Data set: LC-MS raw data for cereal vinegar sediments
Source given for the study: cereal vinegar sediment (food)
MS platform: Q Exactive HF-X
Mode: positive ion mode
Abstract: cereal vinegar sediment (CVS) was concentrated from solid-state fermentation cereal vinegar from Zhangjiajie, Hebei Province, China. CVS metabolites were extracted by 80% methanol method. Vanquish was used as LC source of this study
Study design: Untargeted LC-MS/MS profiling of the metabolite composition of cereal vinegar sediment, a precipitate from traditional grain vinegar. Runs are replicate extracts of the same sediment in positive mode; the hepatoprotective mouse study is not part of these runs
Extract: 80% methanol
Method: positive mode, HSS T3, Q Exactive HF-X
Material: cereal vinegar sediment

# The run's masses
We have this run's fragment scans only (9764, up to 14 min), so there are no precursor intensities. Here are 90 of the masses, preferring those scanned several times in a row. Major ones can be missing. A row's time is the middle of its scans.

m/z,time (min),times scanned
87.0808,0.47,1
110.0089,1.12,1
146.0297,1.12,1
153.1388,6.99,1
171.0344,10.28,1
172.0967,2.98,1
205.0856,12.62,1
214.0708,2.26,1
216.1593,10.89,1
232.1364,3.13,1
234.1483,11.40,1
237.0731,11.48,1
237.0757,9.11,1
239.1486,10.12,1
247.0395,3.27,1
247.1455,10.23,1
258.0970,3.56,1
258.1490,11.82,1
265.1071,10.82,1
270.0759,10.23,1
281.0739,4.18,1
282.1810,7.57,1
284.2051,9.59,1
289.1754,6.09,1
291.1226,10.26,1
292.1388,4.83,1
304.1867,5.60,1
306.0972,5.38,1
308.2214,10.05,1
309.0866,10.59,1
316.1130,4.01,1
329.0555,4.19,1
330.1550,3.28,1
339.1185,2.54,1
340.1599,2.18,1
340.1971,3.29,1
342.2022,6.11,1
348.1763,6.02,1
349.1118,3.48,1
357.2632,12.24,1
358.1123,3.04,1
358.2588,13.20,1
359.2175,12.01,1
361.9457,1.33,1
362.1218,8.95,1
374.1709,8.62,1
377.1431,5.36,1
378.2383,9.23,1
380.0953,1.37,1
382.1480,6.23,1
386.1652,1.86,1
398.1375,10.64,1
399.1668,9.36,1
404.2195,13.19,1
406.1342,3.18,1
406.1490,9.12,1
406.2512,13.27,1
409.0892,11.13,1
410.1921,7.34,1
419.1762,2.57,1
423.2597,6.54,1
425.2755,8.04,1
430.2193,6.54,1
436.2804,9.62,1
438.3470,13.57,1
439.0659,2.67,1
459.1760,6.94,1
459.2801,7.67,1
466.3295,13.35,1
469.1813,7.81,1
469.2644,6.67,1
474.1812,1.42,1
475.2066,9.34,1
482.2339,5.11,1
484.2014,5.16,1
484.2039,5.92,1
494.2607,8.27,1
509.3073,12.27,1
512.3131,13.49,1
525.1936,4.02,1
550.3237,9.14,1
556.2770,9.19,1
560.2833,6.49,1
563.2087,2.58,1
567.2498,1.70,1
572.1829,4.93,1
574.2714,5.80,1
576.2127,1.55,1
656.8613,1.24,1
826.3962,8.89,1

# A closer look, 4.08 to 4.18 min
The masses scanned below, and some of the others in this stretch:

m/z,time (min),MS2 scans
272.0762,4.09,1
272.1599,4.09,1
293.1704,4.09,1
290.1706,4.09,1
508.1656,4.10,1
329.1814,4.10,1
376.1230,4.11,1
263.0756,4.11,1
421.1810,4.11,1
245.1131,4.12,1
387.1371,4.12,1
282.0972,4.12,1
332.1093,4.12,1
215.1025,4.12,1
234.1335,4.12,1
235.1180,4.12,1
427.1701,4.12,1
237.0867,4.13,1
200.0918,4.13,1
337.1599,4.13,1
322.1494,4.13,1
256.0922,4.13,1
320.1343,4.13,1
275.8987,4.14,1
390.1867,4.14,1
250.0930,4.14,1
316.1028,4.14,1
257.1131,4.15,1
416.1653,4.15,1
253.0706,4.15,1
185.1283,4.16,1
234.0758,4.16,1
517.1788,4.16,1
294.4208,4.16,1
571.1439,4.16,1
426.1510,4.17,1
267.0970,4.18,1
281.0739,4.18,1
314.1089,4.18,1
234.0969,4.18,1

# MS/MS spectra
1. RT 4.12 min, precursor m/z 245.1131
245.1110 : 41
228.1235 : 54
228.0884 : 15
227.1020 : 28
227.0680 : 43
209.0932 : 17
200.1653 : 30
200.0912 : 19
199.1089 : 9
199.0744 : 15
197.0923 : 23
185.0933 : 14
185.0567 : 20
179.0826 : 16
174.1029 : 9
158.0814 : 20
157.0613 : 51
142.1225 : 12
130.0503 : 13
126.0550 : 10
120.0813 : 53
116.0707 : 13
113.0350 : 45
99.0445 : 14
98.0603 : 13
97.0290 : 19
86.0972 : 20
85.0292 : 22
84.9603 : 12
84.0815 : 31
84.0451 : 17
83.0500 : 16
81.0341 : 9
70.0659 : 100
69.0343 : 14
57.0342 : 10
Likely formula C10H16N2O5 ([M+H]+, ion C10H17N2O5+). Estimated probability 0.86. Class: Carboxylic acids and derivatives.
Fragment ions: 57.0342 = C3H5O+; 69.0343 = C4H5O+; 70.0659 = C4H8N+; 81.0341 = C5H5O+; 83.0500 = C5H7O+; 84.0451 = C4H6NO+; 84.0815 = C5H10N+; 85.0292 = C4H5O2+; 86.0972 = C5H12N+; 97.0290 = C5H5O2+; 98.0603 = C5H8NO+; 99.0445 = C5H7O2+; 113.0350 = C4H5N2O2+; 116.0707 = C5H10NO2+; 120.0813 = C8H10N+; 126.0550 = C6H8NO2+; 130.0503 = C5H8NO3+; 142.1225 = C8H16NO+; 157.0613 = C6H9N2O3+ (C4H8O2 lost); 158.0814 = C7H12NO3+ (C3H5NO2 lost); 179.0826 = C9H11N2O2+; 185.0567 = C7H9N2O4+ (C3H8O lost); 185.0933 = C8H13N2O3+ (C2H4O2 lost); 197.0923 = C9H13N2O3+ (CH4O2 lost); 199.1089 = C9H15N2O3+ (CH2O2 lost); 209.0932 = C10H13N2O3+ (2 H2O lost); 228.0884 = C10H14NO5+ (NH3 lost)

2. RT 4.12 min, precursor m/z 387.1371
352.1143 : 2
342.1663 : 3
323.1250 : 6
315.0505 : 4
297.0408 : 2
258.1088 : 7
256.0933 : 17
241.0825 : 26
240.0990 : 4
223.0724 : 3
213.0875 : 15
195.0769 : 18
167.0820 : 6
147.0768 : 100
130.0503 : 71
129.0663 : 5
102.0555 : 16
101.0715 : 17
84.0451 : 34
Formula candidates: C20H23N2O4S+, score 0.82; C14H24N2NaO9+, score 0.11. The first would be C20H22N2O4S as [M+H]+. Assuming C20H23N2O4S+: fragments: 213.0875 C9H13N2O4+, 195.0769 C9H11N2O3+, 167.0820 C8H11N2O2+, 147.0768 C5H11N2O3+, 130.0503 C5H8NO3+, 129.0663 C5H9N2O2+, 102.0555 C4H8NO2+, 101.0715 C4H9N2O+, 84.0451 C4H6NO+.

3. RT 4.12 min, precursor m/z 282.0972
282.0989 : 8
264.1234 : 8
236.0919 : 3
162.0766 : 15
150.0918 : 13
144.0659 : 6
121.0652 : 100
Composition C13H16NO6+; not identified further. Estimated probability 0.98.
Fragment ions: 121.0652 = C8H9O+; 144.0659 = C6H10NO3+; 150.0918 = C9H12NO+; 162.0766 = C6H12NO4+; 282.0989 = precursor

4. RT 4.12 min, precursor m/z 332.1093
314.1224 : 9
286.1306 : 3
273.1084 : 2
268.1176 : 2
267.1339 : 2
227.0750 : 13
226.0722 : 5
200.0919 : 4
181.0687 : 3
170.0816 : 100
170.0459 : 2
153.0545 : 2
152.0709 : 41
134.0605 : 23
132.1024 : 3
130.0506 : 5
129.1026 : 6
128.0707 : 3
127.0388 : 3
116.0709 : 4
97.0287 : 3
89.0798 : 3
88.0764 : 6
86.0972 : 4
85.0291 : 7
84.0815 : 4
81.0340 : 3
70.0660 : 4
Low-mass fragments fit 170.0816 C8H12NO3+, 152.0709 C8H10NO2+, 129.1026 C6H13N2O+, 88.0764 C4H10NO+, 85.0291 C4H5O2+. Formula candidates: C13H22N3O3S2+, score 0.31; C12H18N3O8+, score 0.11.

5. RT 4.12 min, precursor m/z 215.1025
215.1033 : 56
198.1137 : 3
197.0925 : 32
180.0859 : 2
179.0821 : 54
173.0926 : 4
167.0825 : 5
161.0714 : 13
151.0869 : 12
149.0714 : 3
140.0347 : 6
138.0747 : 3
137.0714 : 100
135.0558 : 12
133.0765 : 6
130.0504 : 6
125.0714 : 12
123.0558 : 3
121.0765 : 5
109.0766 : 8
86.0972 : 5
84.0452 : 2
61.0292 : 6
Likely formula C9H14N2O4 ([M+H]+, ion C9H15N2O4+). Estimated probability 1.00. Class: Diazines.
Structure candidates for C9H14N2O4 [M+H]+, most likely first: 1-(5-methylpyrazin-2-yl)butane-1,2,3,4-tetrol, Cc1cnc(C(O)C(O)C(O)CO)cn1 (0.13); 1-(6-methylpyrazin-2-yl)butane-1,2,3,4-tetrol, Cc1cncc(C(O)C(O)C(O)CO)n1 (0.12); none of these (0.75)
Fragment ions: 61.0292 = C2H5O2+; 86.0972 = C5H12N+; 109.0766 = C6H9N2+; 121.0765 = C7H9N2+ (C2H6O4 lost); 125.0714 = C6H9N2O+ (C3H6O3 lost); 130.0504 = C5H8NO3+ (C4H7NO lost); 133.0765 = C8H9N2+; 135.0558 = C7H7N2O+; 137.0714 = C7H9N2O+ (C2H6O3 lost); 140.0347 = C6H6NO3+ (C3H9NO lost); 151.0869 = C8H11N2O+ (CH2O2 + H2O lost); 161.0714 = C9H9N2O+ (3 H2O lost); 167.0825 = C8H11N2O2+ (CH4O2 lost); 179.0821 = C9H11N2O2+ (2 H2O lost); 197.0925 = C9H13N2O3+ (H2O lost); 215.1033 = precursor

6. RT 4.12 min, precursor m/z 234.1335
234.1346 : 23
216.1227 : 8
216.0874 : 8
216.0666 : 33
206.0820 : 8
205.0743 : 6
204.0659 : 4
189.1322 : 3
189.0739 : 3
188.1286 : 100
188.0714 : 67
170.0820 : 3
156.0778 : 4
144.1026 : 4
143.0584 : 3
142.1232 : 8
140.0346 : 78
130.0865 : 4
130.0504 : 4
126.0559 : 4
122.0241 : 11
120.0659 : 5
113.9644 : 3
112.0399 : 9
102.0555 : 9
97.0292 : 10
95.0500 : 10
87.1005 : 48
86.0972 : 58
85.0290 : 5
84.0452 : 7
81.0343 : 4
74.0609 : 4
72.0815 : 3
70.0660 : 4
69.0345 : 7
[M+H]+ of C10H19NO5; a weak lead is CC(C)CC(NC(C(=O)O)C(C)O)C(=O)O or something close to it. Some main peaks are unassigned, so the spectrum may be mixed.

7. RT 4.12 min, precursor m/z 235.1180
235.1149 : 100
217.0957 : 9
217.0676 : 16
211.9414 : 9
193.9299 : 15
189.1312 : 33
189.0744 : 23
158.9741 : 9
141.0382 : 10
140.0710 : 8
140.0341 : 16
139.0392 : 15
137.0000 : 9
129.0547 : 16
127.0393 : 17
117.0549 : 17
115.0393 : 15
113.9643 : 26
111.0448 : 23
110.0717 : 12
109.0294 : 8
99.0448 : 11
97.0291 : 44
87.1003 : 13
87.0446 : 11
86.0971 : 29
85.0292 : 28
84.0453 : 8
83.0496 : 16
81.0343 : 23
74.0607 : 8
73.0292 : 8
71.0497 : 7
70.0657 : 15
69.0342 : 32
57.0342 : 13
Low-mass fragments fit 140.0710 C7H10NO2+, 117.0549 C5H9O3+, 115.0393 C5H7O3+, 110.0717 C5H8N3+, 99.0448 C5H7O2+, 87.0446 C4H7O2+, 86.0971 C5H12N+, 85.0292 C4H5O2+, 84.0453 C4H6NO+, 83.0496 C5H7O+, 74.0607 C3H8NO+, 73.0292 C3H5O2+, 71.0497 C4H7O+, 70.0657 C4H8N+, 69.0342 C4H5O+, 57.0342 C3H5O+.

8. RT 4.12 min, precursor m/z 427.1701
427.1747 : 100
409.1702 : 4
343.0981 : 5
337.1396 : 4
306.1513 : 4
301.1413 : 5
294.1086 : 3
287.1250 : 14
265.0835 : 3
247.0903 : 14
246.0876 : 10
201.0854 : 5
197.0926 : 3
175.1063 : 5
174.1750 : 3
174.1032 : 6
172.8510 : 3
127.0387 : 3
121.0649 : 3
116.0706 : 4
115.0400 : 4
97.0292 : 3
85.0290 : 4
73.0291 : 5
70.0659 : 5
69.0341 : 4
Low-mass fragments fit 174.1032 C10H12N3+, 121.0649 C8H9O+, 116.0706 C5H10NO2+, 115.0400 C5H7O3+, 97.0292 C5H5O2+, 85.0290 C4H5O2+, 73.0291 C3H5O2+, 70.0659 C4H8N+, 69.0341 C4H5O+.

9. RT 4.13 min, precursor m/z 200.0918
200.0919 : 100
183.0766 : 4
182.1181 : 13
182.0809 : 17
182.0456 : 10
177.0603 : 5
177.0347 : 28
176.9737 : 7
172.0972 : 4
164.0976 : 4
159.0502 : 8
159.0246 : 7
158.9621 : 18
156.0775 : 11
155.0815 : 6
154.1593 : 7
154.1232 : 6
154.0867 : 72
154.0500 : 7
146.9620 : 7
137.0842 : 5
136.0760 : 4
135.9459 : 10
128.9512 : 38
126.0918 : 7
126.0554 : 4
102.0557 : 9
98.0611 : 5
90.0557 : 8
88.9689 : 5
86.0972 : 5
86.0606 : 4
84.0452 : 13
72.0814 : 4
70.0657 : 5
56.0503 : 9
Composition C9H14NO4+; not identified further.

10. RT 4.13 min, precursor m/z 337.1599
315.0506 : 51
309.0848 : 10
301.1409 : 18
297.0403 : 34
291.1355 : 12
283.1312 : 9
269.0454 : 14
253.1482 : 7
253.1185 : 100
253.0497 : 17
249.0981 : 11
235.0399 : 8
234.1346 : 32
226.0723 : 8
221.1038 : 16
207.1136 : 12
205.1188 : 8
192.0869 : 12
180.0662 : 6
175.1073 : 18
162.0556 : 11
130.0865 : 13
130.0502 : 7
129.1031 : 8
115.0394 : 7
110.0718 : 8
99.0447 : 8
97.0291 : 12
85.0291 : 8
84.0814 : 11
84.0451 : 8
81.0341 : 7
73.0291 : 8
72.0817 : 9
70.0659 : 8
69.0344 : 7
Likely formula C13H24N2O8 ([M+H]+, ion C13H25N2O8+). A better scan would help confirm this. Estimated probability 0.81.
Fragment ions: 69.0344 = C4H5O+; 70.0659 = C4H8N+; 72.0817 = C4H10N+; 73.0291 = C3H5O2+; 81.0341 = C5H5O+; 84.0451 = C4H6NO+; 84.0814 = C5H10N+; 85.0291 = C4H5O2+; 97.0291 = C5H5O2+; 99.0447 = C5H7O2+; 115.0394 = C5H7O3+; 129.1031 = C6H13N2O+; 130.0502 = C5H8NO3+; 130.0865 = C6H12NO2+; 162.0556 = C9H8NO2+; 180.0662 = C9H10NO3+; 192.0869 = C7H14NO5+; 205.1188 = C8H17N2O4+; 207.1136 = C11H15N2O2+; 221.1038 = C9H17O6+; 226.0723 = C10H12NO5+; 234.1346 = C10H20NO5+; 249.0981 = C10H17O7+ (C3H8N2O lost); 253.1185 = C12H17N2O4+; 301.1409 = C13H21N2O6+ (2 H2O lost)

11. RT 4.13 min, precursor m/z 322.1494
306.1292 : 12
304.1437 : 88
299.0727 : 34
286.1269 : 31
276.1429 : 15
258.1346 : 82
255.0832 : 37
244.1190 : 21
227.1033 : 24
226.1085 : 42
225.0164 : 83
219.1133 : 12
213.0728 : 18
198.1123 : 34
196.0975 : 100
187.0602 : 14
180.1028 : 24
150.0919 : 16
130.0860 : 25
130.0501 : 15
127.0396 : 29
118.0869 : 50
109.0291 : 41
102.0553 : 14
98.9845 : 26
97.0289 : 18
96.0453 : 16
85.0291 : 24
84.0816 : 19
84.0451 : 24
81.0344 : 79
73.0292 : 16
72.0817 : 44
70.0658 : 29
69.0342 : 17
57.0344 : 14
Likely formula C13H23NO8 ([M+H]+, ion C13H24NO8+). Estimated probability 0.98.
Fragment ions: 57.0344 = C3H5O+; 69.0342 = C4H5O+; 70.0658 = C4H8N+; 72.0817 = C4H10N+; 73.0292 = C3H5O2+; 81.0344 = C5H5O+; 84.0451 = C4H6NO+; 84.0816 = C5H10N+; 85.0291 = C4H5O2+; 96.0453 = C5H6NO+; 97.0289 = C5H5O2+; 102.0553 = C4H8NO2+; 109.0291 = C6H5O2+; 118.0869 = C5H12NO2+; 127.0396 = C6H7O3+; 130.0501 = C5H8NO3+; 130.0860 = C6H12NO2+; 150.0919 = C9H12NO+; 180.1028 = C10H14NO2+; 187.0602 = C8H11O5+; 196.0975 = C10H14NO3+; 226.1085 = C11H16NO4+; 244.1190 = C11H18NO5+ (C2H6O3 lost); 258.1346 = C12H20NO5+ (CH2O2 + H2O lost)

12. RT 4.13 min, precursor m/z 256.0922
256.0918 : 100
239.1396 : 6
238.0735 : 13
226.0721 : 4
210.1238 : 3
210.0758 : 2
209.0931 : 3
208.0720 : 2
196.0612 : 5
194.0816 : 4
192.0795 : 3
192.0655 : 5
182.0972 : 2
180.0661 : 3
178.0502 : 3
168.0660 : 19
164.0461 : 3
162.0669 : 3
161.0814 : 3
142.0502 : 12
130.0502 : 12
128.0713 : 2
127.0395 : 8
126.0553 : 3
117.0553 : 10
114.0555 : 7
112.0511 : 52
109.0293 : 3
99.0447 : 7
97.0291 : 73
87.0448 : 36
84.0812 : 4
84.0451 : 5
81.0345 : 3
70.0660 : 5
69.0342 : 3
Low-mass fragments fit 168.0660 C8H10NO3+, 142.0502 C6H8NO3+, 130.0502 C5H8NO3+, 127.0395 C6H7O3+, 117.0553 C5H9O3+, 114.0555 C5H8NO2+, 112.0511 C4H6N3O+, 99.0447 C5H7O2+, 97.0291 C5H5O2+, 87.0448 C4H7O2+, 84.0812 C5H10N+, 84.0451 C4H6NO+, 70.0660 C4H8N+. Formula candidates: C10H14N3O5+, score 0.20.

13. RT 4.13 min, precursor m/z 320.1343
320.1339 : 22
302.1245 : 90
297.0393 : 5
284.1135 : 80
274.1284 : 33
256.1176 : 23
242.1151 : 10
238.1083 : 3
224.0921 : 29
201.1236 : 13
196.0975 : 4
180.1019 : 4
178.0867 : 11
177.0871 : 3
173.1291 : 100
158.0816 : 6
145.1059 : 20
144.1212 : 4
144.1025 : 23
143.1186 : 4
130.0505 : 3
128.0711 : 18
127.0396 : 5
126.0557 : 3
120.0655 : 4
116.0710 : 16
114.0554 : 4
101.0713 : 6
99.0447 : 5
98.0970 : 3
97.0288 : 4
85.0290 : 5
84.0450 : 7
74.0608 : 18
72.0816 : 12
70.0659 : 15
Likely formula C13H21NO8 ([M+H]+, ion C13H22NO8+). Estimated probability 0.96. Class: Carboxylic acids and derivatives.
Fragment ions: 70.0659 = C4H8N+; 72.0816 = C4H10N+; 74.0608 = C3H8NO+; 84.0450 = C4H6NO+; 85.0290 = C4H5O2+; 97.0288 = C5H5O2+; 99.0447 = C5H7O2+; 114.0554 = C5H8NO2+; 116.0710 = C5H10NO2+; 127.0396 = C6H7O3+; 128.0711 = C6H10NO2+; 144.1025 = C7H14NO2+; 158.0816 = C7H12NO3+; 178.0867 = C10H12NO2+; 180.1019 = C10H14NO2+; 196.0975 = C10H14NO3+; 224.0921 = C11H14NO4+; 242.1151 = C12H18O5+•; 284.1135 = C13H18NO6+ (2 H2O lost); 302.1245 = C13H20NO7+ (H2O lost); 320.1339 = precursor

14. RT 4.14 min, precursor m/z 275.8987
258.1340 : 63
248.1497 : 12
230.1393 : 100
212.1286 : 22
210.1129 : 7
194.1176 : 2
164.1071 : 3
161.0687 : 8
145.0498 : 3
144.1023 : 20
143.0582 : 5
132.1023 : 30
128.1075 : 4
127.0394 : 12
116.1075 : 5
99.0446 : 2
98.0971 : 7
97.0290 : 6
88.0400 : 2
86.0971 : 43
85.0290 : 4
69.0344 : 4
Unknown.

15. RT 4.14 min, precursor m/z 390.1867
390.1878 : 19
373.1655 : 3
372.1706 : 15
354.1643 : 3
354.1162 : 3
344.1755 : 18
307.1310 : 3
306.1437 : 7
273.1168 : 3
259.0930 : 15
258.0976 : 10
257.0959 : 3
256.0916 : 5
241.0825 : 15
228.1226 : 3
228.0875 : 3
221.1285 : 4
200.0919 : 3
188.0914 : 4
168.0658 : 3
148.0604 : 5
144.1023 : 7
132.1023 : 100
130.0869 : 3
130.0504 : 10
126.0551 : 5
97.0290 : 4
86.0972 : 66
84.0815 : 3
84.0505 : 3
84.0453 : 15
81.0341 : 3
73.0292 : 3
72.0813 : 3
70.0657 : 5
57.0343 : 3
Likely formula C16H27N3O8 ([M+H]+, ion C16H28N3O8+). Estimated probability 0.94.
Structure candidates for C16H27N3O8 [M+H]+, most likely first: Glu-Glu-Ile, CCC(C)C(NC(=O)C(CCC(=O)O)NC(=O)C(N)CCC(=O)O)C(=O)O (0.30); Glu-Glu-Leu, CC(C)CC(NC(=O)C(CCC(=O)O)NC(=O)C(N)CCC(=O)O)C(=O)O (0.10); Glu-Ile-Glu, CCC(C)C(NC(=O)C(N)CCC(=O)O)C(=O)NC(CCC(=O)O)C(=O)O (0.03); none of these (0.57)
Fragment ions: 70.0657 = C4H8N+; 84.0453 = C4H6NO+; 86.0972 = C5H12N+; 126.0551 = C6H8NO2+; 130.0504 = C5H8NO3+; 132.1023 = C6H14NO2+; 144.1023 = C7H14NO2+; 148.0604 = C5H10NO4+; 241.0825 = C10H13N2O5+; 258.0976 = C11H16NO6+; 259.0930 = C10H15N2O6+; 390.1878 = precursor

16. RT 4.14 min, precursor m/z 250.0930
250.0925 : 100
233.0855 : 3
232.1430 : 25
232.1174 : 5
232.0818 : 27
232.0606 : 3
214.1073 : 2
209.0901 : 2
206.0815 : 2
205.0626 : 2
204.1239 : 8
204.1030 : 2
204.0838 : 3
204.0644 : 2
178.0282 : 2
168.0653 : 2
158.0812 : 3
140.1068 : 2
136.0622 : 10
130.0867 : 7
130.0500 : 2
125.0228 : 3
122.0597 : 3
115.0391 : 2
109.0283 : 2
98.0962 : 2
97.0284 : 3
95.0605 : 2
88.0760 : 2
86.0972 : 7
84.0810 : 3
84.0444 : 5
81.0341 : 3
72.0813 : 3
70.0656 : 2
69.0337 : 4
Low-mass fragments fit 136.0622 C5H6N5+, 130.0867 C6H12NO2+, 130.0500 C5H8NO3+, 115.0391 C5H7O3+, 95.0605 C5H7N2+, 88.0760 C4H10NO+, 86.0972 C5H12N+, 84.0810 C5H10N+, 84.0444 C4H6NO+, 81.0341 C5H5O+, 72.0813 C4H10N+, 70.0656 C4H8N+, 69.0337 C4H5O+.

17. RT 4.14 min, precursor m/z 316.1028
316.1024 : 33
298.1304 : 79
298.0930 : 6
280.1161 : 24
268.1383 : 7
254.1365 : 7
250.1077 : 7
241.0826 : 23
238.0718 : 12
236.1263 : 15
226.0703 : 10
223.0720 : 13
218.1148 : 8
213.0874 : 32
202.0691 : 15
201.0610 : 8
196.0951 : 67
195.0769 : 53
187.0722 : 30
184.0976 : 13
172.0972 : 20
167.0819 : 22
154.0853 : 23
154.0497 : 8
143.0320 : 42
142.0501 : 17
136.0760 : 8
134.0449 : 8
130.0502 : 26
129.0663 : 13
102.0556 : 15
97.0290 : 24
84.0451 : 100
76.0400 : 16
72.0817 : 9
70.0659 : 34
Tentative composition C13H18NO8+. Another ion of the same compound would help confirm this.

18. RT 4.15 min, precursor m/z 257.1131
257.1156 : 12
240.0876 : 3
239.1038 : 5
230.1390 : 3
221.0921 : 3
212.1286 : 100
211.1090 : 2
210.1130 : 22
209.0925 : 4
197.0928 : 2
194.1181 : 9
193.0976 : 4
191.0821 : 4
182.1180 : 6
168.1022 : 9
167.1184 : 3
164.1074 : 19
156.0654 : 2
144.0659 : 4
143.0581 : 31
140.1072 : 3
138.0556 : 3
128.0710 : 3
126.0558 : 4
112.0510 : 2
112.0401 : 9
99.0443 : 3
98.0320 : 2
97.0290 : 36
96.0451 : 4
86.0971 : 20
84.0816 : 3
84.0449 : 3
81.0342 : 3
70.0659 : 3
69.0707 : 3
Low-mass fragments fit 112.0401 C5H6NO2+, 97.0290 C5H5O2+, 86.0971 C5H12N+.

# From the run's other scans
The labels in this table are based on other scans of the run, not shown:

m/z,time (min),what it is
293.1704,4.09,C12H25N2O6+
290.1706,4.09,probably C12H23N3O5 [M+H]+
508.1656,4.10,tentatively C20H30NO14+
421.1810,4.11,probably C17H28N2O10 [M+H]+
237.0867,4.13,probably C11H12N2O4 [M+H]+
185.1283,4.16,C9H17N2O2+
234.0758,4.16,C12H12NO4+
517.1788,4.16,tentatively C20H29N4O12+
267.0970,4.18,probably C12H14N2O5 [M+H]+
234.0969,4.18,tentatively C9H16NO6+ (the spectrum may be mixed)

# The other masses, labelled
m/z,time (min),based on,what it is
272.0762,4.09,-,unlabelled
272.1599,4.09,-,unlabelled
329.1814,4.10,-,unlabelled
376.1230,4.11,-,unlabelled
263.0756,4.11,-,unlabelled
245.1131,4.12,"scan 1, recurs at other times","probably C10H16N2O5 [M+H]+ (perhaps background, or a peak's tail)"
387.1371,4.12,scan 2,unlabelled
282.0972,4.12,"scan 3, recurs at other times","C13H16NO6+ (perhaps background, or a peak's tail)"
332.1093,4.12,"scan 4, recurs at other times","unlabelled (perhaps background, or a peak's tail)"
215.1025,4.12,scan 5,probably C9H14N2O4 [M+H]+
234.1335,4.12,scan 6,"tentatively CC(C)CC(NC(C(=O)O)C(C)O)C(=O)O or an isomer, C10H19NO5 [M+H]+ (the spectrum may be mixed)"
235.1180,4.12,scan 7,unlabelled
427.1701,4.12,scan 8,unlabelled
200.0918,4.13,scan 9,probably C9H14NO4+
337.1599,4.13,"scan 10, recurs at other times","probably C13H24N2O8 [M+H]+ (perhaps background, or a peak's tail)"
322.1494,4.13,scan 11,probably C13H23NO8 [M+H]+
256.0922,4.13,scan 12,unlabelled
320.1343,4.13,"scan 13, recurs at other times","probably C13H21NO8 [M+H]+ (perhaps background, or a peak's tail)"
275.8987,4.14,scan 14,unlabelled
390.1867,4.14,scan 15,probably C16H27N3O8 [M+H]+
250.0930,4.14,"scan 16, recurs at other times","unlabelled (perhaps background, or a peak's tail)"
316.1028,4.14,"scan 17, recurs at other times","tentatively C13H18NO8+ (perhaps background, or a peak's tail)"
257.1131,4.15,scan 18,unlabelled
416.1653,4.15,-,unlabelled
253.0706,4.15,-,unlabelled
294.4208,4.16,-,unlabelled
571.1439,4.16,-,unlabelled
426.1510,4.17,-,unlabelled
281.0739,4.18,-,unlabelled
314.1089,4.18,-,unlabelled